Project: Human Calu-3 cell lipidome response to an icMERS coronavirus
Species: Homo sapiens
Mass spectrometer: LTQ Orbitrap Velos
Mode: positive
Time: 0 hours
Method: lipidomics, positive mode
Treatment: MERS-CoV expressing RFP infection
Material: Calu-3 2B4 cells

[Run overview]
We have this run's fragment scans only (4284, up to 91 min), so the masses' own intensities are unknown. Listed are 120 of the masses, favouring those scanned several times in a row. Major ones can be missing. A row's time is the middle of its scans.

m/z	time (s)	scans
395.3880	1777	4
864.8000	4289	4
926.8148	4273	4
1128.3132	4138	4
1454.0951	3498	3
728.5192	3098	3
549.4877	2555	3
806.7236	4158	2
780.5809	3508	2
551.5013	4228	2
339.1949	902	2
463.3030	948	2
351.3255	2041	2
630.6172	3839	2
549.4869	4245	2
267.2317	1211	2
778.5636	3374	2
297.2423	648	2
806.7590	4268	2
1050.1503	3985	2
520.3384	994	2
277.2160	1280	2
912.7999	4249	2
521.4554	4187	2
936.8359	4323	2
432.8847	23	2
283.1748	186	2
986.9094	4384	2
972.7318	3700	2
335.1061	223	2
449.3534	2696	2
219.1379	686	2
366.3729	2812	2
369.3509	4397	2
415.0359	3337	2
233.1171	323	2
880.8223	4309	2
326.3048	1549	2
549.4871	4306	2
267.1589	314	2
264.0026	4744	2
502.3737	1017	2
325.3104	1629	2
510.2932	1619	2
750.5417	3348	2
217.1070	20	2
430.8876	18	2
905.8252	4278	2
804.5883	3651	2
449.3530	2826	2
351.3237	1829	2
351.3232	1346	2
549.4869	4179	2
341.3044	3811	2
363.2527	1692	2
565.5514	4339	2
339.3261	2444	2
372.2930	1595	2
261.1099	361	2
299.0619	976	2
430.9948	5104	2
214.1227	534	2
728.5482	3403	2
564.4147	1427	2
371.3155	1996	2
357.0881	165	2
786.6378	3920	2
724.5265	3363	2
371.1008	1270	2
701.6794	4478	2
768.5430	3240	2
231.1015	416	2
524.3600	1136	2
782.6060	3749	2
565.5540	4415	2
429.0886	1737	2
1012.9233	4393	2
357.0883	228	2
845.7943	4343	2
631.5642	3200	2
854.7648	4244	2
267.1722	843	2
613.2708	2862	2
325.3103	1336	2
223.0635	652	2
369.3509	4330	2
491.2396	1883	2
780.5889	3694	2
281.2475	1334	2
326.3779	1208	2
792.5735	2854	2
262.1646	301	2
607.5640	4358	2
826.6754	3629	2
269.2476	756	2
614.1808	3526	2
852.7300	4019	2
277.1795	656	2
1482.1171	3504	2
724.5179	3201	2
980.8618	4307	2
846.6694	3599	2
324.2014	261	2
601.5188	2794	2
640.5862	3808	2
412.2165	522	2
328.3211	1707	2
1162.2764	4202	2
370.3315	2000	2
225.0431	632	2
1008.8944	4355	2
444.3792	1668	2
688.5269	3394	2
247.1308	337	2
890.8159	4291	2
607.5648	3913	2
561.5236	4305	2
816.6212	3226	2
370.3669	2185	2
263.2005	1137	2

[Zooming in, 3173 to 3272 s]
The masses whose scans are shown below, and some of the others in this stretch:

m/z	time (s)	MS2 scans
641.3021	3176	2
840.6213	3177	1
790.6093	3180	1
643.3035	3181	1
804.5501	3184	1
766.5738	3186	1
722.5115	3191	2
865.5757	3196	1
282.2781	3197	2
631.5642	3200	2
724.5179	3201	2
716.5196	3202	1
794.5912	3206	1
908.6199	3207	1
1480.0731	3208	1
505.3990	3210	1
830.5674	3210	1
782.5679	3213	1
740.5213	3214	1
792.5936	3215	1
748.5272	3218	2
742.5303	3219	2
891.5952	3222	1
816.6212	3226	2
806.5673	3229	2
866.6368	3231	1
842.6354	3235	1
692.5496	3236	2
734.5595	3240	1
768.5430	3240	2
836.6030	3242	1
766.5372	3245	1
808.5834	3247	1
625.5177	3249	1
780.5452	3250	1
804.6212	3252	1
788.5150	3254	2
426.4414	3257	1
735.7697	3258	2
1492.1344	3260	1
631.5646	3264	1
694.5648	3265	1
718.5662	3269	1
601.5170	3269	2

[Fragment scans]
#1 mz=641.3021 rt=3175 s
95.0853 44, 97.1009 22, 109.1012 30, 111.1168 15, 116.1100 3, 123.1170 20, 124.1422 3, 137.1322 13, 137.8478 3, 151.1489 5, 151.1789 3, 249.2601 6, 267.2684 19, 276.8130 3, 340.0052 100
Low-mass fragments fit 137.1322 C10H17+, 123.1170 C9H15+, 111.1168 C8H15+, 109.1012 C8H13+, 97.1009 C7H13+, 95.0853 C7H11+.

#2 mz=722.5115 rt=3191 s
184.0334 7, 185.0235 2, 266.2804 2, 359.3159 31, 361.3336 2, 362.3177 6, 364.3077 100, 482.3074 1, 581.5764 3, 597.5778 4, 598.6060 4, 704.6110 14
Ion formula C41H73NO7P+; adduct and structure open. A better scan would help confirm this.

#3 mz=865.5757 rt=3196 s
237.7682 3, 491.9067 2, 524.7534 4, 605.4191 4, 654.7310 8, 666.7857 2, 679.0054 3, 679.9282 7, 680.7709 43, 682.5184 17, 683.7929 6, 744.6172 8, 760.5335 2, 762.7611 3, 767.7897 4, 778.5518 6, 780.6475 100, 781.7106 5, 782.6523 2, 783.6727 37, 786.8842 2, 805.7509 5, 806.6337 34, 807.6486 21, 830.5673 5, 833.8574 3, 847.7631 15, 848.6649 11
Tentative composition C45H86O13P+. Another ion of the same compound would help confirm this. Much of the strong signal is not assigned to this ion.

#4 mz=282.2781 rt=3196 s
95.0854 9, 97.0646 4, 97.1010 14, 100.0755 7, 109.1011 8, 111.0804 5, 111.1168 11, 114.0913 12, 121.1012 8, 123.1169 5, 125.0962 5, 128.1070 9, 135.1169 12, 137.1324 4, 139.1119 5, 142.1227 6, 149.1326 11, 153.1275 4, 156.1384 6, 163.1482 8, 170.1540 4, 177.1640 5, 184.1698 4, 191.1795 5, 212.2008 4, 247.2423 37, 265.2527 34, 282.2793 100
A weak lead: FA 18:1 amide, C18H35NO, [M+H]+. (p = 0.61).
Annotated peaks:
282.2793 = precursor
265.2527 = C18H33O+ (loss of NH3)
247.2423 = C18H31+ (loss of H2O + NH3)
212.2008 = C13H26NO+ (loss of C5H10)
184.1698 = C11H22NO+ (loss of C7H14)
170.1540 = C10H20NO+ (loss of C8H16)
156.1384 = C9H18NO+ (loss of C9H18)
153.1275 = C10H17O+ (loss of C8H19N)
149.1326 = C11H17+
142.1227 = C8H16NO+ (loss of C10H20)
139.1119 = C9H15O+ (loss of C9H21N)
137.1324 = C10H17+ (loss of C8H19NO)
135.1169 = C10H15+
128.1070 = C7H14NO+ (loss of C11H22)
125.0962 = C8H13O+ (loss of C10H23N)
123.1169 = C9H15+ (loss of C9H21NO)
121.1012 = C9H13+
114.0913 = C6H12NO+ (loss of C12H24)
111.1168 = C8H15+ (loss of C10H21NO)
111.0804 = C7H11O+ (loss of C11H25N)
109.1011 = C8H13+ (loss of C10H23NO)
100.0755 = C5H10NO+ (loss of C13H26)
97.1010 = C7H13+ (loss of C11H23NO)
97.0646 = C6H9O+ (loss of C12H27N)
95.0854 = C7H11+ (loss of C11H25NO)

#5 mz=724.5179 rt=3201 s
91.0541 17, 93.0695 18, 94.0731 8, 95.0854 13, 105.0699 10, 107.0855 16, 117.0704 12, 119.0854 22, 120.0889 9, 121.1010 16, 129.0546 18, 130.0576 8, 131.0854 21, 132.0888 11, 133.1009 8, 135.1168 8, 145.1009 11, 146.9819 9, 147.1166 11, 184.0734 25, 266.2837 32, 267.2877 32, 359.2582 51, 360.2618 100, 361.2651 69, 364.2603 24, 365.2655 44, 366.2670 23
Ion formula C41H73NO7P+; adduct and structure open. (p = 0.91) Class: Glycerophospholipids. What was isolated is the M+2 isotope of that ion.

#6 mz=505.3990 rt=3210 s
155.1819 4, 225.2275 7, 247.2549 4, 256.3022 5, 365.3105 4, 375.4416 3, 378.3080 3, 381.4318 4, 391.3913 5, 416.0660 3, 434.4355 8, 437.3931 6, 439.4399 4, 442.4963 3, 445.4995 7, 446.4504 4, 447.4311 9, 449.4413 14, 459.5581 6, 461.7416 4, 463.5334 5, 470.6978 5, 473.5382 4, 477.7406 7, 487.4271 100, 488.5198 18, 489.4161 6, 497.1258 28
Tentative composition C30H53N2O4+. A better scan would help confirm this.

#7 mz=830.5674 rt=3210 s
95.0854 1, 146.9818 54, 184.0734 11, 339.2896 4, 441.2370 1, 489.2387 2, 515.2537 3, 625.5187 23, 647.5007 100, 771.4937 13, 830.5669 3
Ion C46H82NNaO8P+, likely [M+Na]+ of C46H82NO8P; structure open. (p = 0.78). Class: Glycerophospholipids.
Annotated peaks:
830.5669 = precursor
771.4937 = C43H73NaO8P+ (loss of C3H9N)
146.9818 = C2H5NaO4P+

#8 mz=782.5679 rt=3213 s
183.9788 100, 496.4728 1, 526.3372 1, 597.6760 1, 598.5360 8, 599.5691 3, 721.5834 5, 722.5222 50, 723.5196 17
Ion C44H81NO8P+, likely [M+H]+ of C44H80NO8P; structure open. A better scan would help confirm this. (p = 0.78).
Annotated peaks:
723.5196 = C41H74NO7P+•
722.5222 = C42H75O7P+•
598.5360 = C43H68N+

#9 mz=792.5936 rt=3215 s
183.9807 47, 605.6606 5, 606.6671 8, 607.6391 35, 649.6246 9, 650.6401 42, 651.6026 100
Tentative composition C46H83NO7P+. A better scan would help confirm this.

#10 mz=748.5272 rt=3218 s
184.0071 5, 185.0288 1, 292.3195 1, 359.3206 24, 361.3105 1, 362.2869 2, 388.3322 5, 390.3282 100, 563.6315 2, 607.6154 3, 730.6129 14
A weak lead: PE 38:5, C43H76NO8P, [M+H-H2O]+. (p = 0.65)

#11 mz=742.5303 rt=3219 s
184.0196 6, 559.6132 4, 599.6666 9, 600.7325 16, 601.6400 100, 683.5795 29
Tentative composition C41H75NO8P+. What was isolated is the M+2 isotope of that ion.

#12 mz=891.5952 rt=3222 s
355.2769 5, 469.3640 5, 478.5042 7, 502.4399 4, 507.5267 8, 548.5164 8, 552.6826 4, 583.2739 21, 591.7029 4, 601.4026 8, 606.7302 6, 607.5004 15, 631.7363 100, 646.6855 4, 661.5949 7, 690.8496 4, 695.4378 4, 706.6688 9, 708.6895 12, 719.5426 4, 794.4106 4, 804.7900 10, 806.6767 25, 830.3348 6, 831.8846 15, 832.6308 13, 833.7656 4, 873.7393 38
Tentative composition C47H88O13P+. Another ion of the same compound would help confirm this. Much of the strong signal is not assigned to this ion.

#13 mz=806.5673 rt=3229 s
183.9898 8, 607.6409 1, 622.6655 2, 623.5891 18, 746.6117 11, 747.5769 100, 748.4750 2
Tentative composition C46H81NO8P+.

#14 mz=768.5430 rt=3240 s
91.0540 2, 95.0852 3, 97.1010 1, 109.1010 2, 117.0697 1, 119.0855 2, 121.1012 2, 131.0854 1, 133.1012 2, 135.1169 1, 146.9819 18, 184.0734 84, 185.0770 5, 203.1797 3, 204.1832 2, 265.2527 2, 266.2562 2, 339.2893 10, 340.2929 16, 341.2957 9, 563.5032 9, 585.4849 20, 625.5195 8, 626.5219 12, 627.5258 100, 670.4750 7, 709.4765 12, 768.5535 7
Tentative composition C43H77NO8P+. What was isolated is the M+2 isotope of that ion. (p = 0.60)

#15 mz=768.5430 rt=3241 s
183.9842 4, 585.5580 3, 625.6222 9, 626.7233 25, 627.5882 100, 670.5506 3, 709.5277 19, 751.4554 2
Tentative composition C43H77NO8P+. What was isolated is the M+2 isotope of that ion.

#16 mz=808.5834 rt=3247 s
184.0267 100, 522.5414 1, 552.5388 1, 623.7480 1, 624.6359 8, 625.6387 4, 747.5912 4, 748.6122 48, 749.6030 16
Tentative composition C46H83NO8P+.

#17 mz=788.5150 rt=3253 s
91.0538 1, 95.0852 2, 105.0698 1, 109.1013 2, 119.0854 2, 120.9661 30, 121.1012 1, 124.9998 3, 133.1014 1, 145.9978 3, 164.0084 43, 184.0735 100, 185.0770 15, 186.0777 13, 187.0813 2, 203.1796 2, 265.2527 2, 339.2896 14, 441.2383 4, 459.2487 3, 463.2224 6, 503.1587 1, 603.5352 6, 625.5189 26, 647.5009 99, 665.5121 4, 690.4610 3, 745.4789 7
Tentative composition C43H76NNaO8P+. (p = 0.84). Class: Glycerophospholipids.
Annotated peaks:
745.4789 = C41H71NaO8P+ (loss of C2H5N)
603.5352 = C39H71O4+ (loss of C4H5NNaO4P)
339.2896 = C21H39O3+
164.0084 = C2H8NNaO4P+

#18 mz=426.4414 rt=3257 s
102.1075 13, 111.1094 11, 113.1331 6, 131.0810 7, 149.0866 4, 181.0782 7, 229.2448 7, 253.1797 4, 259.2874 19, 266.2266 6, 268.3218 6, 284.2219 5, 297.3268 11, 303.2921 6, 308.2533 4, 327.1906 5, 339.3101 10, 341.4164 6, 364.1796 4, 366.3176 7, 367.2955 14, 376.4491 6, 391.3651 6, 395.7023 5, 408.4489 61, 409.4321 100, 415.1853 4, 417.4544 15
Low-mass fragments fit 131.0810 C5H11N2O2+, 113.1331 C8H17+.

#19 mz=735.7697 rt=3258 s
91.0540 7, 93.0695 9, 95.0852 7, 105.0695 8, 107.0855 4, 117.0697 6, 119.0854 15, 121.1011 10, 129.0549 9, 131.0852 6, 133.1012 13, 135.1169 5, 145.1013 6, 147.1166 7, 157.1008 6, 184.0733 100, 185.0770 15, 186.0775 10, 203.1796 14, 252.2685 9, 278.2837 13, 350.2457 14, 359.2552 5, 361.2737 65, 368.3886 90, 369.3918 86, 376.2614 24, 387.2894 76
Possibly a dimer of the ion at 368.3886. Low-mass fragments fit 157.1008 C12H13+, 147.1166 C11H15+, 145.1013 C11H13+, 133.1012 C10H13+, 131.0852 C10H11+, 129.0549 C6H9O3+, 121.1011 C9H13+, 119.0854 C9H11+, 117.0697 C9H9+, 105.0695 C8H9+, 95.0852 C7H11+, 93.0695 C7H9+, 91.0540 C7H7+.

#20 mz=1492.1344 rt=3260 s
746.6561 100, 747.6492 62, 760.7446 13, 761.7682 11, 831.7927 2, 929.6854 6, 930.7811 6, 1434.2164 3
Tentative composition C82H161N2O16P2+. Another ion of the same compound would help confirm this. Much of the strong signal is not assigned to this ion.

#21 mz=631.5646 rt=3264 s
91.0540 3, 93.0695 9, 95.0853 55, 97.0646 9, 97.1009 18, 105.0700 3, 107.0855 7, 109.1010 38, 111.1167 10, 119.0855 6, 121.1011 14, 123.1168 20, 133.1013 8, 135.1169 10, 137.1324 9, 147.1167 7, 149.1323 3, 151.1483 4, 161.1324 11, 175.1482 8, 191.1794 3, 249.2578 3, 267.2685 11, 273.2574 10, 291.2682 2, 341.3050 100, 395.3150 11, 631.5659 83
Ion C41H75O4+, likely [M+H-H2O]+ of C41H76O5; structure open. (p = 0.91). Class: Glycerolipids.
Annotated peaks:
631.5659 = precursor
395.3150 = C24H43O4+
341.3050 = C21H41O3+
273.2574 = C20H33+
267.2685 = C18H35O+
175.1482 = C13H19+
161.1324 = C12H17+
151.1483 = C11H19+
147.1167 = C11H15+
137.1324 = C10H17+
135.1169 = C10H15+
133.1013 = C10H13+
123.1168 = C9H15+
121.1011 = C9H13+
119.0855 = C9H11+
111.1167 = C8H15+
109.1010 = C8H13+
107.0855 = C8H11+
97.1009 = C7H13+
97.0646 = C6H9O+
95.0853 = C7H11+
93.0695 = C7H9+

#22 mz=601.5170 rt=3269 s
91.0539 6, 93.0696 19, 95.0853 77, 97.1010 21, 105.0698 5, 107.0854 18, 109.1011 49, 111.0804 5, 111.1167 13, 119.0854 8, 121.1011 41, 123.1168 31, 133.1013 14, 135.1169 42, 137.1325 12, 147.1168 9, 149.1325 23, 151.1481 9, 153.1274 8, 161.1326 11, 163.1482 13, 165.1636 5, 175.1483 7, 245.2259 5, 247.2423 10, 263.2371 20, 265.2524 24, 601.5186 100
Ion C39H69O4+, likely [M+H-H2O]+ of C39H70O5; structure open. (p = 0.84).
Annotated peaks:
601.5186 = precursor
265.2524 = C18H33O+
263.2371 = C18H31O+
247.2423 = C18H31+
245.2259 = C18H29+
175.1483 = C13H19+
165.1636 = C12H21+
163.1482 = C12H19+
161.1326 = C12H17+
153.1274 = C10H17O+
151.1481 = C11H19+
149.1325 = C11H17+
147.1168 = C11H15+
137.1325 = C10H17+
135.1169 = C10H15+
133.1013 = C10H13+
123.1168 = C9H15+
121.1011 = C9H13+
119.0854 = C9H11+
111.1167 = C8H15+
111.0804 = C7H11O+
109.1011 = C8H13+
107.0854 = C8H11+
105.0698 = C8H9+
97.1010 = C7H13+
95.0853 = C7H11+
93.0696 = C7H9+
91.0539 = C7H7+

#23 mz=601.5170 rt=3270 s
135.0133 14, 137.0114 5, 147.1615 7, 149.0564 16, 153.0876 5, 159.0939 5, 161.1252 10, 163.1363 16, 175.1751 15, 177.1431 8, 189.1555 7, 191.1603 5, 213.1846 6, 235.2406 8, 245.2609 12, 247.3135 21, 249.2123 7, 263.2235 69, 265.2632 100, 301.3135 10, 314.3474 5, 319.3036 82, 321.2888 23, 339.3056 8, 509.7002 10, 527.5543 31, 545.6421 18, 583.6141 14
Tentative composition C39H69O4+. A better scan would help confirm this.

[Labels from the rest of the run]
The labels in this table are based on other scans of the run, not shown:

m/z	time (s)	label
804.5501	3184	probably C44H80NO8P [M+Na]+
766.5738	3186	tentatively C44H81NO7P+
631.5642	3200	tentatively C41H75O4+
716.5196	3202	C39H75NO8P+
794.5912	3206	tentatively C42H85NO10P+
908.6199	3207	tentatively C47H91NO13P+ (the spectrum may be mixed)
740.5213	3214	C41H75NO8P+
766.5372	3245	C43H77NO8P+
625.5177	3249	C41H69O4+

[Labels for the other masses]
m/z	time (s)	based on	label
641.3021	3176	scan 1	unassigned
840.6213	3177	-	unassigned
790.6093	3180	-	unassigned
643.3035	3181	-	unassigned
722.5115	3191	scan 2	probably C41H73NO7P+
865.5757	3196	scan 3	tentatively C45H86O13P+ (the spectrum may be mixed)
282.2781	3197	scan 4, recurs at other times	tentatively FA 18:1 amide, C18H35NO [M+H]+, usually a lab contaminant (perhaps background, or a peak's tail)
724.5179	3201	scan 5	perhaps an isotope peak of C41H73NO7P+
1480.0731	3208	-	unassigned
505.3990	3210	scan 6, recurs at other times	tentatively C30H53N2O4+ (perhaps background, or a peak's tail)
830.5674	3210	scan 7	probably C46H82NO8P [M+Na]+
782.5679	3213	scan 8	probably C44H80NO8P [M+H]+
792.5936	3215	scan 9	tentatively C46H83NO7P+
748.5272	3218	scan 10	tentatively PE 38:5, C43H76NO8P [M+H-H2O]+
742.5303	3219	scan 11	perhaps an isotope peak of C41H75NO8P+
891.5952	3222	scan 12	tentatively C47H88O13P+ (the spectrum may be mixed)
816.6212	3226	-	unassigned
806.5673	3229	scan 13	tentatively C46H81NO8P+
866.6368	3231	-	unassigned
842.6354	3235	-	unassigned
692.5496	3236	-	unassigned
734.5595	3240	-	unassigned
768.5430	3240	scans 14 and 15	perhaps an isotope peak of C43H77NO8P+
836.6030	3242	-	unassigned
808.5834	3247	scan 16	tentatively C46H83NO8P+
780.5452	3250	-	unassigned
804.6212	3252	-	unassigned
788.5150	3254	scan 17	tentatively C43H76NNaO8P+
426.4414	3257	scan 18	unassigned
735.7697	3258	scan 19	unassigned
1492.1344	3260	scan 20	tentatively C82H161N2O16P2+ (the spectrum may be mixed)
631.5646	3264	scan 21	probably C41H76O5 [M+H-H2O]+
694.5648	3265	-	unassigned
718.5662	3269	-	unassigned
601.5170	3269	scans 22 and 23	probably C39H70O5 [M+H-H2O]+